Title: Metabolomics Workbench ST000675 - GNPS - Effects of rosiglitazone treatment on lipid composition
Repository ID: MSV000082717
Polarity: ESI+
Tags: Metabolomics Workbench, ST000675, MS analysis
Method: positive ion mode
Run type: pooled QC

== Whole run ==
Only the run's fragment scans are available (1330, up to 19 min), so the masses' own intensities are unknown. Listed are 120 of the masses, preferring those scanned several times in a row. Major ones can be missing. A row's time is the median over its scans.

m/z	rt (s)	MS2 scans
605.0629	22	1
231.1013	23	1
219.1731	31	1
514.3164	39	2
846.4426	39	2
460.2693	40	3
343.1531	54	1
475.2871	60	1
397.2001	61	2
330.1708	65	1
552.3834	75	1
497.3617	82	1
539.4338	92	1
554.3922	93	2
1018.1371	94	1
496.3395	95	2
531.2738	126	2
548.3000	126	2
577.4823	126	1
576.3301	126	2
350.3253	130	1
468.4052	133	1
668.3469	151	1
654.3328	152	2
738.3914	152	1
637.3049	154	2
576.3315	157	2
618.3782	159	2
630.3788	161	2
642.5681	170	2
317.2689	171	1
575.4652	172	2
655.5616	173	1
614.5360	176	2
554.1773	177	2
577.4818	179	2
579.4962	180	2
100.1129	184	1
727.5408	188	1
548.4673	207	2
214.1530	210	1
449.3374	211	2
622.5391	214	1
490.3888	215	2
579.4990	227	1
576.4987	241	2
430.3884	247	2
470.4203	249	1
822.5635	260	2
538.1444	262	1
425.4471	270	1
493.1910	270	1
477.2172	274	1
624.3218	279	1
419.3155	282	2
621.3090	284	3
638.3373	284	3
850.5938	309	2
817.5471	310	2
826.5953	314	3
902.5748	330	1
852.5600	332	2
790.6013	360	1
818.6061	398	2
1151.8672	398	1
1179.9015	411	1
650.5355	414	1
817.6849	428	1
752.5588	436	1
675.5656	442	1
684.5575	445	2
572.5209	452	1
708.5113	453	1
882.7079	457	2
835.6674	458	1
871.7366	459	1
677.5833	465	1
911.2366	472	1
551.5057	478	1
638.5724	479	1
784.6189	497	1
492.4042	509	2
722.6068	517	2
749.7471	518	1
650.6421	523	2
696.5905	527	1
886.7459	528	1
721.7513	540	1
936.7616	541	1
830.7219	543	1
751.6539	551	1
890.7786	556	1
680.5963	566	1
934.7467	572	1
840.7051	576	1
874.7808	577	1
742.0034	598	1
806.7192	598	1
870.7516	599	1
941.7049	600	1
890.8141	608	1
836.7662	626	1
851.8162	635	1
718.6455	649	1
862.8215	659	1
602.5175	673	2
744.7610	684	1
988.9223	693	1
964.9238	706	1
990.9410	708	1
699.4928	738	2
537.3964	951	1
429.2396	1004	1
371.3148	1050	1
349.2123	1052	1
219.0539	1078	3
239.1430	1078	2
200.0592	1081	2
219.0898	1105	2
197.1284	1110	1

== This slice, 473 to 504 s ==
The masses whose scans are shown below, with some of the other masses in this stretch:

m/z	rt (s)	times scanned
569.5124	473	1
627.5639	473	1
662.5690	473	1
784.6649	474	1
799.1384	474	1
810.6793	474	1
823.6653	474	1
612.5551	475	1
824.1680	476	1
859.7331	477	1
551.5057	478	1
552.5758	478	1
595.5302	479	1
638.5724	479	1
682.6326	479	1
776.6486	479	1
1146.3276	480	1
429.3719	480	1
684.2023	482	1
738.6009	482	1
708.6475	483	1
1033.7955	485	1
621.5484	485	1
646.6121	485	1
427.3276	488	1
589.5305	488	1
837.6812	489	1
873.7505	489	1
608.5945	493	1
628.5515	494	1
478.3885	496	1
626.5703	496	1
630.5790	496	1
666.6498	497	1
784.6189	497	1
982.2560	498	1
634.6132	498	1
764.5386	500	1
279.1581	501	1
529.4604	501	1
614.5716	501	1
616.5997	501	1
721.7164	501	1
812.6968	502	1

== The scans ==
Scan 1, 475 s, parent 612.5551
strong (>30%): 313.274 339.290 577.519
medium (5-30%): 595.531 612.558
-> Assigned product ions: 595.531 C37H71O5+, 577.519 C37H69O4+, 339.290 C21H39O3+, 313.274 C19H37O3+. DG 16:0_18:1, C37H70O5, [M+NH4]+; diacylglycerol by its class-specific fragments.

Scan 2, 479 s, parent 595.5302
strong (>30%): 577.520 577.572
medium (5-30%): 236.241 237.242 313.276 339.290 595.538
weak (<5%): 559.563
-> Elutes with scan 1, and the two masses fit one molecule, C37H70O5, as [M+NH4]+ there and [M+H]+ here. That would make the ion C37H71O5+.

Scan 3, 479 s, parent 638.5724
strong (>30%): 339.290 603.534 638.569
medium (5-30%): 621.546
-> Assigned product ions: 603.534 C39H71O4+, 339.290 C21H39O3+. Lipid: DG 18:1_18:1 (C39H72O5, [M+NH4]+).

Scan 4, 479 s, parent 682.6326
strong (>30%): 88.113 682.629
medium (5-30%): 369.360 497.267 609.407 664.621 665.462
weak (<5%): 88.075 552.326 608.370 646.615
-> Low-mass fragments fit 88.113 C5H14N+, 88.075 C4H10NO+.

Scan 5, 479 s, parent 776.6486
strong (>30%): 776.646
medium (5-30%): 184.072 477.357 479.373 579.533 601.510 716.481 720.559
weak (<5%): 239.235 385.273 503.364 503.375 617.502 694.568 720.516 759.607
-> Lipid: PC O-36:0 (C44H90NO7P, [M+H]+).

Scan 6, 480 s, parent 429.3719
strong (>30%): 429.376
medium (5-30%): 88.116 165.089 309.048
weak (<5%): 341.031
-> Ion formula C29H49O2+; adduct and structure open. A better scan would help confirm this.

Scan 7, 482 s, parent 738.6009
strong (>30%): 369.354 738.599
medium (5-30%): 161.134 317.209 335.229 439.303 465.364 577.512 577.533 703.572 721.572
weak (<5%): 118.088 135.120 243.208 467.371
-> Fragments: 703.572 C47H75O4+, 369.354 C27H45+. Ion formula C47H80NO5+; adduct and structure open. (p = 0.97)

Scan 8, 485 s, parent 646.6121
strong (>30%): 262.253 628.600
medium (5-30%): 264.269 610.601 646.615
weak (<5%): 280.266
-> Fragment formulas: 628.600 C42H78NO2+, 262.253 C18H32N+. Likely formula C42H79NO3 ([M+H]+, ion C42H80NO3+). (p = 0.99) Likely class: Sphingolipids.

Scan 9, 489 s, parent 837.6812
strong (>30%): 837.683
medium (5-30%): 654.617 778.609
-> Mass differences fit C3H9N to 778.609. [M+Na]+ of SM 42:1;O2, C47H95N2O6P. (p = 0.94)

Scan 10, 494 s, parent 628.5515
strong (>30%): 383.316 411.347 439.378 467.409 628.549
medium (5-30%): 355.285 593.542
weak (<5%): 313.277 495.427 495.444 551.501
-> Assigned ions: 551.501 C35H67O4+, 467.409 C29H55O4+, 439.378 C27H51O4+, 411.347 C25H47O4+, 383.316 C23H43O4+, 355.285 C21H39O4+. Ion formula C37H74NO6+; adduct and structure open. (p = 1.00) Likely class: Glycerolipids.

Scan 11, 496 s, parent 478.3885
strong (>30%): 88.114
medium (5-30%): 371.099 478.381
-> Best ion formula, uncertain: C29H52NO4+. A better scan would help confirm this. Much of the strong signal is not assigned to this ion.

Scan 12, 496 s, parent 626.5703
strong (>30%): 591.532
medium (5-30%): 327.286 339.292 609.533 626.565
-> Likely formula C38H72O5 ([M+NH4]+, ion C38H76NO5+). (p = 0.98) Likely class: Glycerolipids.

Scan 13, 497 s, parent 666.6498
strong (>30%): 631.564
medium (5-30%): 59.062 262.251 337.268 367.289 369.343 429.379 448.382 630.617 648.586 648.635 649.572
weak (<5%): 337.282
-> Likely inorganic or metal-containing ion. A better scan would help confirm this. (p = 0.77)

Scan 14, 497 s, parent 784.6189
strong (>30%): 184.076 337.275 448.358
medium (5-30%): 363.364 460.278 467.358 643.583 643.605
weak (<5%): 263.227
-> Fragments: 448.358 C24H51NO4P+, 337.275 C21H37O3+, 184.076 C12H10NO+. Ion formula C45H87NO7P+; adduct and structure open. (p = 0.97) Likely class: Glycerophospholipids.

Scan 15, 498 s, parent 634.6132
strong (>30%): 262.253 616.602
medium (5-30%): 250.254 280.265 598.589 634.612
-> Peaks explained: 616.602 C41H78NO2+, 262.253 C18H32N+. Likely formula C41H79NO3 ([M+H]+, ion C41H80NO3+). (p = 0.99)

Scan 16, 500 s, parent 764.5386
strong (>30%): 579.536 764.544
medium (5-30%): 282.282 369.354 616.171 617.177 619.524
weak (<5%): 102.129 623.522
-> [M+H]+ of PS 34:0, C40H78NO10P (rule-based lipid annotation).

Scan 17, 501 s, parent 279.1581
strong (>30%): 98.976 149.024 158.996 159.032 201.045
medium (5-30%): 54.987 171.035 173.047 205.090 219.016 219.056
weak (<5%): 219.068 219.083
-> Probably not a sample metabolite as such: calcium adduct ion, CaC10H27N2O4+. (p = 0.73)

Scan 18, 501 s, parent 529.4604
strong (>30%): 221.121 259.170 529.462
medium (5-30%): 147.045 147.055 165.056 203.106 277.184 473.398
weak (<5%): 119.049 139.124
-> Mass differences fit C4H8 to 473.398. Fragment formulas: 259.170 C17H23O2+, 147.045 C9H7O2+. [M+H]+ of C35H60O3; a weak lead is CCCCCCCCCCCCCCCCCCOC(=O)C=Cc1cc(C(C)(C)C)c(O)c(C(C)(C)C)c1 or something close to it. (p = 0.67)

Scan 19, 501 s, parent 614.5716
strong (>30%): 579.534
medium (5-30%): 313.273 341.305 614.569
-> diacylglycerol; DG 16:0_18:0; C37H72O5; [M+NH4]+.

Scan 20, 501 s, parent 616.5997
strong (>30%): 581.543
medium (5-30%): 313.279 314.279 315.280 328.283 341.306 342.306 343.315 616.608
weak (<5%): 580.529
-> Best ion formula, uncertain: C41H78NO2+. This ion alone may not settle the call. Much of the strong signal is not assigned to this ion.

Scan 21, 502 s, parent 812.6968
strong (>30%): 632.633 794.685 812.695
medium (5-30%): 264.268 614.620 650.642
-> Assigned product ions: 794.685 C48H92NO7+, 650.642 C42H84NO3+, 632.633 C42H82NO2+, 264.268 C18H34N+. Likely formula C48H93NO8 ([M+H]+, ion C48H94NO8+). (p = 1.00) Likely class: Sphingolipids.

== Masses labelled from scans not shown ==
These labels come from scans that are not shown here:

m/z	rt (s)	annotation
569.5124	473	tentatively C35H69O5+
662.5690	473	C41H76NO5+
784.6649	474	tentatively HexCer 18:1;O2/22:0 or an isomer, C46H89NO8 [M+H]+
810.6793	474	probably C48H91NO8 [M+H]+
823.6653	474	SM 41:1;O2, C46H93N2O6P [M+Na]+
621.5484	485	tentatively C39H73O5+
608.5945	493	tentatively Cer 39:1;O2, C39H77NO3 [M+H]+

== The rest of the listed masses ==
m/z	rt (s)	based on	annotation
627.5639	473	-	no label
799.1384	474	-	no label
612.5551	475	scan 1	DG 16:0_18:1, C37H70O5 [M+NH4]+
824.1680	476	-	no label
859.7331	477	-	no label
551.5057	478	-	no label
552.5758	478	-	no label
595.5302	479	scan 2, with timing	probably [M+H]+ of the molecule that gives 612.5551 (DG 16:0_18:1)
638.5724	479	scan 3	DG 18:1_18:1, C39H72O5 [M+NH4]+
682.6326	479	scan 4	no label
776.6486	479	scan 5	PC O-36:0, C44H90NO7P [M+H]+
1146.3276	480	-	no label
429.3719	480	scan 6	probably C29H49O2+
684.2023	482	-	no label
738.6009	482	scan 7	C47H80NO5+
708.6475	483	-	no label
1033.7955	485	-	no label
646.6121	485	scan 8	probably C42H79NO3 [M+H]+
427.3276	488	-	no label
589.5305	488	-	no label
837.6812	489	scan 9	SM 42:1;O2, C47H95N2O6P [M+Na]+
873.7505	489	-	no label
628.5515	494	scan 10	C37H74NO6+
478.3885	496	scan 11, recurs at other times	tentatively C29H52NO4+ (the spectrum may be mixed) (perhaps background, or a peak's tail)
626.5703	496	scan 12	probably C38H72O5 [M+NH4]+
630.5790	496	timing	probably [M+Na]+ of the molecule that gives 608.5945 (tentatively Cer 39:1;O2)
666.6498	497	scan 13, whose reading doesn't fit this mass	no label
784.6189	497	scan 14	C45H87NO7P+
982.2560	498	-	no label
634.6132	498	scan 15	probably C41H79NO3 [M+H]+
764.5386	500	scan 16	PS 34:0, C40H78NO10P [M+H]+
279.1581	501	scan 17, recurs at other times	probably a calcium adduct ion (perhaps background, or a peak's tail)
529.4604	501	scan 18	tentatively CCCCCCCCCCCCCCCCCCOC(=O)C=Cc1cc(C(C)(C)C)c(O)c(C(C)(C)C)c1 or an isomer, C35H60O3 [M+H]+, usually a lab contaminant
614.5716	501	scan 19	DG 16:0_18:0, C37H72O5 [M+NH4]+
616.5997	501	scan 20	tentatively C41H78NO2+ (the spectrum may be mixed)
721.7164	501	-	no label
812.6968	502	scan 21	probably C48H93NO8 [M+H]+

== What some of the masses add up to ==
- At 475 s, 2 masses probably come from one molecule, DG 16:0_18:1 (C37H70O5): 612.5551 [M+NH4]+ and 595.5302 [M+H]+.
- At 493 s, 2 masses probably come from one molecule, tentatively Cer 39:1;O2 (C39H77NO3): 608.5945 [M+H]+ and 630.5790 [M+Na]+.